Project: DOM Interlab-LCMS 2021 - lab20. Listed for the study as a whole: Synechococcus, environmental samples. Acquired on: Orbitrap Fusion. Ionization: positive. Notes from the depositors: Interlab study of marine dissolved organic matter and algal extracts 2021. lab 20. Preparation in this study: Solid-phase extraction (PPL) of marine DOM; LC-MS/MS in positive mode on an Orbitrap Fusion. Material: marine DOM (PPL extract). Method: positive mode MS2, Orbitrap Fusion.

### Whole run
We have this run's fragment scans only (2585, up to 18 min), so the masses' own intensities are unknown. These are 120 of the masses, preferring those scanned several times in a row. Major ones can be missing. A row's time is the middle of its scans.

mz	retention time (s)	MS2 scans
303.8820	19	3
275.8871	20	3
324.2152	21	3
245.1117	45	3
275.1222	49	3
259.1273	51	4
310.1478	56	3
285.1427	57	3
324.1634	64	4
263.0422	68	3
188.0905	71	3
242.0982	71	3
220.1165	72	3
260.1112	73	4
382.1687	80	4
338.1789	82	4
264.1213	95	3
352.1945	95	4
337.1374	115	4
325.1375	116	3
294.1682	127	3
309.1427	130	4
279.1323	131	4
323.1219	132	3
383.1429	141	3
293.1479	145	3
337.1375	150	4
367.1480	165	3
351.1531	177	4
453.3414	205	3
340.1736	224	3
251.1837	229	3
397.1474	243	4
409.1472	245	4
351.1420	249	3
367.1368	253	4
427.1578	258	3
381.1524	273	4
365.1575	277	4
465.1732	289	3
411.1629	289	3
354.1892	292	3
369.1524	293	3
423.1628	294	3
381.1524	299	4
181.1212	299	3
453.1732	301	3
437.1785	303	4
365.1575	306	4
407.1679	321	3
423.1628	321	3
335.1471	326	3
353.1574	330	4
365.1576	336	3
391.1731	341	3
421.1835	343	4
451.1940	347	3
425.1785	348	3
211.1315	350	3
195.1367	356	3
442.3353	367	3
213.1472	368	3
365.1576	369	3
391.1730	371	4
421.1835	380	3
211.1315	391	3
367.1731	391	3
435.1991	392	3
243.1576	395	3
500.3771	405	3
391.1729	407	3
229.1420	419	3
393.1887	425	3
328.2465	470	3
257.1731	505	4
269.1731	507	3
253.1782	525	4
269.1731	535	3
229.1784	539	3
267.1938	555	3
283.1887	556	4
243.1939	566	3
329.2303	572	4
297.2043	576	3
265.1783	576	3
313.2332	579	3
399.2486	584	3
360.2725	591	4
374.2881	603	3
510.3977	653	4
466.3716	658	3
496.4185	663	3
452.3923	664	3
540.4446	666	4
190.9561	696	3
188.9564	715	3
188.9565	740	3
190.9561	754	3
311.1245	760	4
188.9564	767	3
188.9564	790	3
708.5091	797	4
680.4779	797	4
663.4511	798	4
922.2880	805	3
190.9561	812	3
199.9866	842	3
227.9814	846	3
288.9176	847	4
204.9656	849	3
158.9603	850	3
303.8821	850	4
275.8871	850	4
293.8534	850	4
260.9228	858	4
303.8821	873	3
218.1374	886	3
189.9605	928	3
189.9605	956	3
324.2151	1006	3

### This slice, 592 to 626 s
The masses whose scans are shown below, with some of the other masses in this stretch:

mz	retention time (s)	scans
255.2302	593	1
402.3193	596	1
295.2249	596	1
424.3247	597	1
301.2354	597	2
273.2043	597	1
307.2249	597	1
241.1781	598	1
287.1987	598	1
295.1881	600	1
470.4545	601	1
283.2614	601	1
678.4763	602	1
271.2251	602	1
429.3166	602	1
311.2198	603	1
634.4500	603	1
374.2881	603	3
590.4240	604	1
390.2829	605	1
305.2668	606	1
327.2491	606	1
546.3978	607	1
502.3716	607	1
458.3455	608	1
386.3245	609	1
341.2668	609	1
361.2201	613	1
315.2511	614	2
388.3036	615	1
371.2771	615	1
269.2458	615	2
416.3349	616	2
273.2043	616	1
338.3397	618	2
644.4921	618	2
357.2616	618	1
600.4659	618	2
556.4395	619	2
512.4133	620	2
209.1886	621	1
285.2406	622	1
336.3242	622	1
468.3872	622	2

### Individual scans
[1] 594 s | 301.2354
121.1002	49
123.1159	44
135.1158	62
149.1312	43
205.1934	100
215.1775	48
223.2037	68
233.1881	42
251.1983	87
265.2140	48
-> Ion C17H33O4+, likely [M+H]+ of C17H32O4; structure open. Confidence 0.96.
Peaks: 265.2140 = C17H29O2+ loss of 2 H2O; 251.1983 = C16H27O2+; 233.1881 = C16H25O+; 223.2037 = C15H27O+ loss of C2H6O3; 215.1775 = C16H23+; 205.1934 = C15H25+; 149.1312 = C11H17+; 135.1158 = C10H15+; 123.1159 = C9H15+; 121.1002 = C9H13+

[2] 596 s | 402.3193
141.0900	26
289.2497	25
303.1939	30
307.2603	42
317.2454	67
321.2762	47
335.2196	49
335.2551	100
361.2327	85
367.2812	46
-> Ion C22H44NO5+, likely [M+NH4]+ of C22H40O5; structure open. Confidence 0.96.
Peaks: 367.2812 = C22H39O4+ loss of H2O + NH3; 335.2551 = C21H35O3+; 321.2762 = C21H37O2+; 317.2454 = C21H33O2+; 307.2603 = C20H35O2+; 289.2497 = C20H33O+; 141.0900 = C8H13O2+

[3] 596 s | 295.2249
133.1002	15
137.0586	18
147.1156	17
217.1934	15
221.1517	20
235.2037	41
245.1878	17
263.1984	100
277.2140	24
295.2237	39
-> The ion is C18H31O3+. Confidence 1.00.
Peaks: 295.2237 = C18H31O3+ precursor; 277.2140 = C18H29O2+ loss of H2O; 263.1984 = C17H27O2+ loss of CH4O; 245.1878 = C17H25O+; 235.2037 = C16H27O+ loss of C2H4O2; 221.1517 = C14H21O2+ loss of C4H10O; 217.1934 = C16H25+ loss of C2H6O3; 147.1156 = C11H15+; 137.0586 = C8H9O2+; 133.1002 = C10H13+

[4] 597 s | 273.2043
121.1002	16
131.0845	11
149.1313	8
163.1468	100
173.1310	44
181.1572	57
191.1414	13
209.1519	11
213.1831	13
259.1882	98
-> Ion C15H29O4+, likely [M+H]+ of C15H28O4; structure open. Confidence 0.95.
Ranked candidates for C15H28O4 [M+H]+: Dimethyl brassylate, COC(=O)CCCCCCCCCCCC(=O)OC, p=0.15; other, p=0.85
Peaks: 259.1882 = C14H27O4+ loss of CH2; 213.1831 = C13H25O2+ loss of C2H4O2; 209.1519 = C13H21O2+; 191.1414 = C13H19O+; 181.1572 = C12H21O+ loss of C3H8O3; 173.1310 = C13H17+; 163.1468 = C12H19+; 149.1313 = C11H17+; 131.0845 = C10H11+; 121.1002 = C9H13+

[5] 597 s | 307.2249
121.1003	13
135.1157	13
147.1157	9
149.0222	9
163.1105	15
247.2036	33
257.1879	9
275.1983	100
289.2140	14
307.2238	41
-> Ion C19H31O3+, likely [M+H]+ of C19H30O3; structure open. Confidence 0.88.
Peaks: 307.2238 = C19H31O3+ precursor; 289.2140 = C19H29O2+ loss of H2O; 275.1983 = C18H27O2+ loss of CH4O; 257.1879 = C18H25O+; 247.2036 = C17H27O+ loss of C2H4O2; 163.1105 = C11H15O+; 147.1157 = C11H15+; 135.1157 = C10H15+; 121.1003 = C9H13+

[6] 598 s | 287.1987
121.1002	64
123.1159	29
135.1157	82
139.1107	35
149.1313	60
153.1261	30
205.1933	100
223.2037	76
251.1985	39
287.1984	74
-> The ion is C19H27O2+. Confidence 1.00.
Peaks: 287.1984 = C19H27O2+ precursor; 205.1933 = C15H25+ loss of C4H2O2; 153.1261 = C10H17O+; 149.1313 = C11H17+; 139.1107 = C9H15O+; 135.1157 = C10H15+; 123.1159 = C9H15+; 121.1002 = C9H13+

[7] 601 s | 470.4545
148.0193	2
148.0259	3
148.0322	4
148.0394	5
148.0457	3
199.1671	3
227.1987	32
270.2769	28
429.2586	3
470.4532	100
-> Tentative composition C29H60NO3+. Confidence 0.80.
Peaks: 470.4532 = C29H60NO3+ precursor; 270.2769 = C17H36NO+; 227.1987 = C14H27O2+; 199.1671 = C12H23O2+

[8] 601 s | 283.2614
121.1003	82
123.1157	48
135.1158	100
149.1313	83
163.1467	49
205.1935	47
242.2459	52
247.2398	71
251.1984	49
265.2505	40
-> Ion C18H35O2+, likely [M+H]+ of C18H34O2; structure open. Confidence 0.85.
Peaks: 265.2505 = C18H33O+ loss of H2O; 247.2398 = C18H31+ loss of 2 H2O; 205.1935 = C15H25+; 149.1313 = C11H17+; 135.1158 = C10H15+; 123.1157 = C9H15+; 121.1003 = C9H13+

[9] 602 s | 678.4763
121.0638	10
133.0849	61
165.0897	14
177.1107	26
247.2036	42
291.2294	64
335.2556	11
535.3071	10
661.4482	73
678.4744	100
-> Tentative composition C35H68NO11+. Confidence 0.78.
Peaks: 678.4744 = C35H68NO11+ precursor; 661.4482 = C35H65O11+ loss of NH3; 535.3071 = C26H47O11+; 335.2556 = C21H35O3+; 291.2294 = C19H31O2+; 247.2036 = C17H27O+; 177.1107 = C8H17O4+; 165.0897 = C10H13O2+; 133.0849 = C6H13O3+; 121.0638 = C8H9O+

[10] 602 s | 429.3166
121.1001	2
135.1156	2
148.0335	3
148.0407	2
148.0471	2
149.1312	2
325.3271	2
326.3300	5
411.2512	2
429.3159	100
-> Tentative composition C22H46NaO6+. This ion alone may not settle the call.

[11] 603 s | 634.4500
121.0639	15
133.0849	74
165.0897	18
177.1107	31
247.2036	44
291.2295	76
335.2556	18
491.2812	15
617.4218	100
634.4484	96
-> Tentatively Nonoxynol-9, CCCCCCCCCc1ccc(OCCOCCOCCOCCOCCOCCOCCOCCOCCO)cc1 (C33H60O10, [M+NH4]+). Confidence 0.52. Likely class: Phenol ethers.
Ranked candidates for C33H60O10 [M+NH4]+: Nonoxynol-9, CCCCCCCCCc1ccc(OCCOCCOCCOCCOCCOCCOCCOCCOCCO)cc1, p=0.52; CCC(C)CCC(CC)c1ccc(OCCOCCOCCOCCOCCOCCOCCOCCOCCO)cc1, p=0.07; CCC(C)CC(C)(CC)c1ccc(OCCOCCOCCOCCOCCOCCOCCOCCOCCO)cc1, p=0.06; CCCCCCC(C)(C)c1ccc(OCCOCCOCCOCCOCCOCCOCCOCCOCCO)cc1, p=0.05; other, p=0.30
Peaks: 634.4484 = C33H64NO10+ precursor; 617.4218 = C33H61O10+ loss of NH3; 491.2812 = C24H43O10+; 335.2556 = C21H35O3+; 291.2295 = C19H31O2+; 247.2036 = C17H27O+; 177.1107 = C8H17O4+; 165.0897 = C10H13O2+; 133.0849 = C6H13O3+; 121.0639 = C8H9O+

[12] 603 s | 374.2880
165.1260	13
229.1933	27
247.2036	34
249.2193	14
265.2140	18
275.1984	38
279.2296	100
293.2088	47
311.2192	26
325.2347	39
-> The ion is C20H40NO5+. Confidence 1.00.
Peaks: 325.2347 = C19H33O4+; 311.2192 = C18H31O4+; 293.2088 = C18H29O3+; 279.2296 = C18H31O2+; 275.1984 = C18H27O2+; 265.2140 = C17H29O2+; 249.2193 = C17H29O+; 247.2036 = C17H27O+; 229.1933 = C17H25+; 165.1260 = C11H17O+

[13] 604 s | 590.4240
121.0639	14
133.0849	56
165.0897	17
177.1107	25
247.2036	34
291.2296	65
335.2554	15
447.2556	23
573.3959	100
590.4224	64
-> [M+NH4]+ of C31H56O9; a weak lead is CCCCCCCCCc1ccc(OCCOCCOCCOCCOCCOCCOCCOCCO)cc1 or something close to it. Confidence 0.52. Likely class: Benzene and substituted derivatives.
Ranked candidates for C31H56O9 [M+NH4]+: CCCCCCC(C)(C)c1ccc(OCCOCCOCCOCCOCCOCCOCCOCCO)cc1, p=0.19; CCCCCCCCCc1ccc(OCCOCCOCCOCCOCCOCCOCCOCCO)cc1, p=0.19; other, p=0.62
Peaks: 590.4224 = C31H60NO9+ precursor; 573.3959 = C31H57O9+ loss of NH3; 447.2556 = C22H39O9+; 291.2296 = C19H31O2+; 247.2036 = C17H27O+; 165.0897 = C10H13O2+; 121.0639 = C8H9O+

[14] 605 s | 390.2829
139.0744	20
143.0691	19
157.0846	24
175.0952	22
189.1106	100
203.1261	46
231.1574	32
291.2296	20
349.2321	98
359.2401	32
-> Ion C20H40NO6+, likely [M+NH4]+ of C20H36O6; structure open. Confidence 0.83.
Peaks: 359.2401 = C19H35O6+ loss of CH5N; 291.2296 = C19H31O2+; 231.1574 = C12H23O4+; 203.1261 = C10H19O4+; 189.1106 = C9H17O4+; 175.0952 = C8H15O4+; 157.0846 = C8H13O3+; 143.0691 = C7H11O3+; 139.0744 = C8H11O2+

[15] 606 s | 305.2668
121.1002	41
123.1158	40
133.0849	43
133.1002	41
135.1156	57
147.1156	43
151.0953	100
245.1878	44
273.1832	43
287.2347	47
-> [M+H]+ of C17H36O4; a weak lead is 2-[2-(2-undecoxyethoxy)ethoxy]ethanol, CCCCCCCCCCCOCCOCCOCCO or something close to it.

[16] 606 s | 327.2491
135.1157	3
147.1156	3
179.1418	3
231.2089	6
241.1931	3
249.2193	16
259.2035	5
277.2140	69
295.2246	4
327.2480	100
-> Appears at about the same time as scan 15, and together they fit one molecule, C17H36O4, as [M+H]+ there and [M+Na]+ here. That would make the ion C17H36NaO4+.

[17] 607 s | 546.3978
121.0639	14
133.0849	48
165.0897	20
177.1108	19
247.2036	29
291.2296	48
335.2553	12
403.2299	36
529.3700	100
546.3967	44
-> Ion C29H56NO8+, likely [M+NH4]+ of C29H52O8; structure open. Confidence 0.97. Likely class: Benzene and substituted derivatives.
Ranked candidates for C29H52O8 [M+NH4]+: CCCCCCC(C)(C)c1ccc(OCCOCCOCCOCCOCCOCCOCCO)cc1, p=0.31; CCCCCCCCCc1ccc(OCCOCCOCCOCCOCCOCCOCCO)cc1, p=0.15; CCC(C)CCC(CC)c1ccc(OCCOCCOCCOCCOCCOCCOCCO)cc1, p=0.05; CC(C)CCCCCCc1ccc(OCCOCCOCCOCCOCCOCCOCCO)cc1, p=0.04; other, p=0.45
Peaks: 546.3967 = C29H56NO8+ precursor; 529.3700 = C29H53O8+ loss of NH3; 403.2299 = C20H35O8+; 291.2296 = C19H31O2+; 247.2036 = C17H27O+; 165.0897 = C10H13O2+; 121.0639 = C8H9O+

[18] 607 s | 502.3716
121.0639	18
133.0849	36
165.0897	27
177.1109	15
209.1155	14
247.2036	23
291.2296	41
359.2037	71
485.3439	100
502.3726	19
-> Ion C27H52NO7+, likely [M+NH4]+ of C27H48O7; structure open. Confidence 0.89. Likely class: Benzene and substituted derivatives.
Ranked candidates for C27H48O7 [M+NH4]+: CCCCCCC(C)(C)c1ccc(OCCOCCOCCOCCOCCOCCO)cc1, p=0.13; CCCCCCCCCc1ccc(OCCOCCOCCOCCOCCOCCO)cc1, p=0.12; other, p=0.75
Peaks: 502.3726 = C27H52NO7+ precursor; 485.3439 = C27H49O7+ loss of NH3; 359.2037 = C18H31O7+; 247.2036 = C17H27O+; 209.1155 = C12H17O3+; 165.0897 = C10H13O2+; 121.0639 = C8H9O+

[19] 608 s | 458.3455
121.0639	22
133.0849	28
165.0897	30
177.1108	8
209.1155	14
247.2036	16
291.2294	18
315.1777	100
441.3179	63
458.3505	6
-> Ion C25H48NO6+, likely [M+NH4]+ of C25H44O6; structure open. Confidence 0.97. Likely class: Benzene and substituted derivatives.
Ranked candidates for C25H44O6 [M+NH4]+: CCCCCCC(C)(C)c1ccc(OCCOCCOCCOCCOCCO)cc1, p=0.50; CCCCCCCCCc1ccc(OCCOCCOCCOCCOCCO)cc1, p=0.06; CCC(C)CCC(CC)c1ccc(OCCOCCOCCOCCOCCO)cc1, p=0.04; CCCCCC(C)(CC)c1ccc(OCCOCCOCCOCCOCCO)cc1, p=0.04; other, p=0.36
Peaks: 441.3179 = C25H45O6+ loss of NH3; 315.1777 = C16H27O6+; 247.2036 = C17H27O+; 209.1155 = C12H17O3+; 165.0897 = C10H13O2+; 121.0639 = C8H9O+

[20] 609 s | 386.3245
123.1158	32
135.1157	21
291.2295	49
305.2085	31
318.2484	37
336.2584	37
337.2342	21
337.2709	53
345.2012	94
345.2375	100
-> By mass alone: 135.1157 C10H15+, 123.1158 C9H15+.

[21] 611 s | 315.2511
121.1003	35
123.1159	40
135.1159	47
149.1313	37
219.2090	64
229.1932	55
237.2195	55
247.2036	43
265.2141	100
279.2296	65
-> Ion C18H35O4+, likely [M+H]+ of C18H34O4; structure open. Confidence 0.96.
Peaks: 279.2296 = C18H31O2+ loss of 2 H2O; 265.2141 = C17H29O2+; 247.2036 = C17H27O+; 237.2195 = C16H29O+ loss of C2H6O3; 229.1932 = C17H25+; 219.2090 = C16H27+; 149.1313 = C11H17+; 135.1159 = C10H15+; 123.1159 = C9H15+; 121.1003 = C9H13+

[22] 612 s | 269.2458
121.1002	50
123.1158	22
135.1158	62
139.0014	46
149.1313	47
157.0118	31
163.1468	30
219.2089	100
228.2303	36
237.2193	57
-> Tentatively the lipid FA 16:1 methyl ester (C17H32O2, [M+H]+). Confidence 0.55.
Peaks: 237.2193 = C16H29O+ loss of CH4O; 219.2089 = C16H27+; 135.1158 = C10H15+; 123.1158 = C9H15+; 121.1002 = C9H13+

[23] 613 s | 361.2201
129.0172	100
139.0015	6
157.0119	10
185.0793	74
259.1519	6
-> The ion is C18H33O7+. Confidence 0.99. Likely class: Carboxylic acids and derivatives.
Peaks: 259.1519 = C13H23O5+; 185.0793 = C9H13O4+; 157.0119 = C6H5O5+; 129.0172 = C5H5O4+

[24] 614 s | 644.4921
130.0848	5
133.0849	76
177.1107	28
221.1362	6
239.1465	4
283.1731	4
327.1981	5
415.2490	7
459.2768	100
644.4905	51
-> [M+NH4]+ of C32H66O11; a weak lead is CCCCCCCCCCCCOCCOCCOCCOCCOCCOCCOCCOCCOCCOCCO or something close to it. Confidence 0.50.
Ranked candidates for C32H66O11 [M+NH4]+: CCCCCCCCCCCCOCCOCCOCCOCCOCCOCCOCCOCCOCCOCCO, p=0.35; CCCCCCCCCCC(C)OCCOCCOCCOCCOCCOCCOCCOCCOCCOCCO (in silico), p=0.03; other, p=0.62
Peaks: 644.4905 = C32H70NO11+ precursor; 459.2768 = C20H43O11+; 327.1981 = C14H31O8+; 283.1731 = C12H27O7+; 221.1362 = C10H21O5+; 177.1107 = C8H17O4+; 133.0849 = C6H13O3+

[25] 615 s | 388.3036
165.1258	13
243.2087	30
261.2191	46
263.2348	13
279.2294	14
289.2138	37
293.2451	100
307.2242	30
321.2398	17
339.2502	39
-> The ion is C21H42NO5+. Confidence 1.00.
Peaks: 339.2502 = C20H35O4+; 321.2398 = C20H33O3+; 307.2242 = C19H31O3+; 293.2451 = C19H33O2+; 289.2138 = C19H29O2+; 279.2294 = C18H31O2+; 263.2348 = C18H31O+; 261.2191 = C18H29O+; 243.2087 = C18H27+; 165.1258 = C11H17O+

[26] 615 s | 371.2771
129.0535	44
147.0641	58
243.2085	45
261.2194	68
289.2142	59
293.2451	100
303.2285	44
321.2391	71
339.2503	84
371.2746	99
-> Ion C21H39O5+, likely [M+H]+ of C21H38O5; structure open. Confidence 0.83.
Peaks: 371.2746 = C21H39O5+ precursor; 339.2503 = C20H35O4+ loss of CH4O; 321.2391 = C20H33O3+; 293.2451 = C19H33O2+ loss of C2H6O3; 289.2142 = C19H29O2+; 261.2194 = C18H29O+; 243.2085 = C18H27+; 147.0641 = C6H11O4+; 129.0535 = C6H9O3+

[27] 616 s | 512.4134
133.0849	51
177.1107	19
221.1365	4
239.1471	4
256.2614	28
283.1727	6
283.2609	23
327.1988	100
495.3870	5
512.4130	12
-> Tentative composition C26H58NO8+. Confidence 0.58.
Peaks: 512.4130 = C26H58NO8+ precursor; 327.1988 = C14H31O8+; 283.1727 = C12H27O7+; 256.2614 = C16H34NO+; 239.1471 = C10H23O6+; 221.1365 = C10H21O5+; 177.1107 = C8H17O4+; 133.0849 = C6H13O3+

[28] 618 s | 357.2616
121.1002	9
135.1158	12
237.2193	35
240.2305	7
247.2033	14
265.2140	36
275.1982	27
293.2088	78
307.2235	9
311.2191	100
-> Ion C20H37O5+, likely [M+H]+ of C20H36O5; structure open. Confidence 0.96.
Peaks: 311.2191 = C18H31O4+ loss of C2H6O; 307.2235 = C19H31O3+; 293.2088 = C18H29O3+; 275.1982 = C18H27O2+; 265.2140 = C17H29O2+ loss of C3H8O3; 247.2033 = C17H27O+; 237.2193 = C16H29O+; 135.1158 = C10H15+; 121.1002 = C9H13+

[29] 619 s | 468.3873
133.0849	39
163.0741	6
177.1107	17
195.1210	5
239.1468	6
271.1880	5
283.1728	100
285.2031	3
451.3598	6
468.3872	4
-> Ion C24H54NO7+, likely [M+NH4]+ of C24H50O7; structure open. Confidence 0.94. Likely class: Organooxygen compounds.
Peaks: 468.3872 = C24H54NO7+ precursor; 451.3598 = C24H51O7+ loss of NH3; 283.1728 = C12H27O7+; 239.1468 = C10H23O6+; 195.1210 = C8H19O5+; 163.0741 = C10H11O2+

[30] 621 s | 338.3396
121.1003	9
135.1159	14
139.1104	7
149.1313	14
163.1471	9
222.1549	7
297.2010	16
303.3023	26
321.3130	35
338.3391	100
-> Probably FA 22:1 amide, C22H43NO, as [M+H]+. Confidence 0.75.
Peaks: 338.3391 = C22H44NO+ precursor; 321.3130 = C22H41O+ loss of NH3; 303.3023 = C22H39+ loss of H2O + NH3; 163.1471 = C12H19+; 149.1313 = C11H17+; 139.1104 = C9H15O+; 135.1159 = C10H15+; 121.1003 = C9H13+

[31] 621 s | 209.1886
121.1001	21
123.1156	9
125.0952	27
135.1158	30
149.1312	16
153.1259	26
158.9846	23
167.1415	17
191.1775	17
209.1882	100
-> Ion C14H25O+, likely [M+H]+ of C14H24O; structure open. Confidence 0.73.
Peaks: 209.1882 = C14H25O+ precursor; 191.1775 = C14H23+ loss of H2O; 167.1415 = C11H19O+ loss of C3H6; 153.1259 = C10H17O+ loss of C4H8; 149.1312 = C11H17+ loss of C3H8O; 135.1158 = C10H15+ loss of C4H10O; 125.0952 = C8H13O+ loss of C6H12; 123.1156 = C9H15+ loss of C5H10O; 121.1001 = C9H13+ loss of C5H12O

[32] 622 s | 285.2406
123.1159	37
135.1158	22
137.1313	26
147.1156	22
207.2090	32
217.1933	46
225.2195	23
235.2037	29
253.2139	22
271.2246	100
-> Ion C17H33O3+, likely [M+H]+ of C17H32O3; structure open. Confidence 0.86. Likely class: Fatty Acyls.
Peaks: 271.2246 = C16H31O3+ loss of CH2; 253.2139 = C16H29O2+ loss of CH4O; 235.2037 = C16H27O+; 225.2195 = C15H29O+ loss of C2H4O2; 217.1933 = C16H25+; 207.2090 = C15H27+ loss of C2H6O3; 147.1156 = C11H15+; 137.1313 = C10H17+; 135.1158 = C10H15+; 123.1159 = C9H15+

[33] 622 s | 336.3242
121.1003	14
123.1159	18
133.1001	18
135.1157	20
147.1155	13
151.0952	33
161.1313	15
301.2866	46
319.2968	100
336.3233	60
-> The ion is C22H42NO+. Confidence 0.99.
Peaks: 336.3233 = C22H42NO+ precursor; 319.2968 = C22H39O+ loss of NH3; 301.2866 = C22H37+ loss of H2O + NH3; 161.1313 = C12H17+; 147.1155 = C11H15+; 135.1157 = C10H15+; 133.1001 = C10H13+; 123.1159 = C9H15+; 121.1003 = C9H13+

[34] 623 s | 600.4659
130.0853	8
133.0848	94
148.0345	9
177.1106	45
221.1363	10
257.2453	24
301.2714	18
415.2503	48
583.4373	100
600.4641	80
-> [M+NH4]+ of C30H62O10; a weak lead is Polidocanol, CCCCCCCCCCCCOCCOCCOCCOCCOCCOCCOCCOCCOCCO or something close to it. A better scan would help confirm this. Confidence 0.51.
Ranked candidates for C30H62O10 [M+NH4]+: Polidocanol, CCCCCCCCCCCCOCCOCCOCCOCCOCCOCCOCCOCCOCCO, p=0.46; other, p=0.54
Peaks: 600.4641 = C30H66NO10+ precursor; 583.4373 = C30H63O10+ loss of NH3; 415.2503 = C18H39O10+; 301.2714 = C18H37O3+; 257.2453 = C16H33O2+; 221.1363 = C10H21O5+; 177.1106 = C8H17O4+; 133.0848 = C6H13O3+

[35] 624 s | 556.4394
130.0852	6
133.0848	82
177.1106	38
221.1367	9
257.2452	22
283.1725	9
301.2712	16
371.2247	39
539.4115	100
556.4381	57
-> [M+NH4]+ of C28H58O9; a weak lead is Octaethylene glycol monododecyl ether, CCCCCCCCCCCCOCCOCCOCCOCCOCCOCCOCCOCCO or something close to it. Confidence 0.57. Likely class: Organooxygen compounds.
Peaks: 556.4381 = C28H62NO9+ precursor; 539.4115 = C28H59O9+ loss of NH3; 371.2247 = C16H35O9+; 301.2712 = C18H37O3+; 283.1725 = C12H27O7+; 257.2452 = C16H33O2+; 221.1367 = C10H21O5+; 177.1106 = C8H17O4+; 133.0848 = C6H13O3+

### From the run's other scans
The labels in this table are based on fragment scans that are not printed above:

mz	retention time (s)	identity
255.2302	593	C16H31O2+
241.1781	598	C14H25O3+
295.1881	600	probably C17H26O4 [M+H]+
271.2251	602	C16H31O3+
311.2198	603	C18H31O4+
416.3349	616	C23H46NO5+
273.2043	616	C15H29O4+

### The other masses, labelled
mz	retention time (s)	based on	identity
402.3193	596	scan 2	probably C22H40O5 [M+NH4]+
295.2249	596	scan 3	C18H31O3+
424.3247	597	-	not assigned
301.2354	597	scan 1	probably C17H32O4 [M+H]+
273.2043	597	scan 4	probably C15H28O4 [M+H]+
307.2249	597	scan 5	probably C19H30O3 [M+H]+
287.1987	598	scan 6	C19H27O2+
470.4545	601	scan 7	tentatively C29H60NO3+
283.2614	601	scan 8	probably C18H34O2 [M+H]+
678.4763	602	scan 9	tentatively C35H68NO11+, in a PEG-type series, so probably a contaminant
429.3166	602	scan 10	tentatively C22H46NaO6+
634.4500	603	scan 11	tentatively Nonoxynol-9, C33H60O10 [M+NH4]+, usually a lab contaminant
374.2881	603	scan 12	C20H40NO5+
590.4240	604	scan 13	tentatively CCCCCCCCCc1ccc(OCCOCCOCCOCCOCCOCCOCCOCCO)cc1 or an isomer, C31H56O9 [M+NH4]+, usually a lab contaminant
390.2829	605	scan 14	probably C20H36O6 [M+NH4]+
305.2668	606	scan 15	tentatively 2-[2-(2-undecoxyethoxy)ethoxy]ethanol or an isomer, C17H36O4 [M+H]+, usually a lab contaminant
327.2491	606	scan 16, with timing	probably [M+Na]+ of the molecule that gives 305.2668 (tentatively 2-[2-(2-undecoxyethoxy)ethoxy]ethanol or an isomer), usually a lab contaminant
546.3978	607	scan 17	probably C29H52O8 [M+NH4]+, in a PEG-type series, so probably a contaminant
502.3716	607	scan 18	probably C27H48O7 [M+NH4]+, in a PEG-type series, so probably a contaminant
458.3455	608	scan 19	probably C25H44O6 [M+NH4]+, in a PEG-type series, so probably a contaminant
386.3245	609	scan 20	not assigned
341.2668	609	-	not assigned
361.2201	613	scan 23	C18H33O7+
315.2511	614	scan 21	probably C18H34O4 [M+H]+
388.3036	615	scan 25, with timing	probably [M+NH4]+ of the molecule that gives 371.2771 (C21H38O5)
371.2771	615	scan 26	probably C21H38O5 [M+H]+
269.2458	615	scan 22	tentatively FA 16:1 methyl ester, C17H32O2 [M+H]+
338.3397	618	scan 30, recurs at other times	likely FA 22:1 amide, C22H43NO [M+H]+, usually a lab contaminant (perhaps background, or a peak's tail)
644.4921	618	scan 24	tentatively CCCCCCCCCCCCOCCOCCOCCOCCOCCOCCOCCOCCOCCOCCO or an isomer, C32H66O11 [M+NH4]+, usually a lab contaminant
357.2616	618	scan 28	probably C20H36O5 [M+H]+
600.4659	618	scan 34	tentatively Polidocanol or an isomer, C30H62O10 [M+NH4]+, usually a lab contaminant
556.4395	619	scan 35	tentatively Octaethylene glycol monododecyl ether or an isomer, C28H58O9 [M+NH4]+, usually a lab contaminant
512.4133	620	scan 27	tentatively C26H58NO8+, in a PEG-type series, so probably a contaminant
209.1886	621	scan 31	probably C14H24O [M+H]+
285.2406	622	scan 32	probably C17H32O3 [M+H]+
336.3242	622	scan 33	C22H42NO+
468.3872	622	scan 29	probably C24H50O7 [M+NH4]+, in a PEG-type series, so probably a contaminant

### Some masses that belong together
- At 606 s, 2 masses probably come from one molecule, tentatively 2-[2-(2-undecoxyethoxy)ethoxy]ethanol or an isomer (C17H36O4), usually a lab contaminant: 305.2668 [M+H]+ and 327.2491 [M+Na]+.
- At 615 s, 2 masses probably come from one molecule, C21H38O5: 371.2771 [M+H]+ and 388.3036 [M+NH4]+.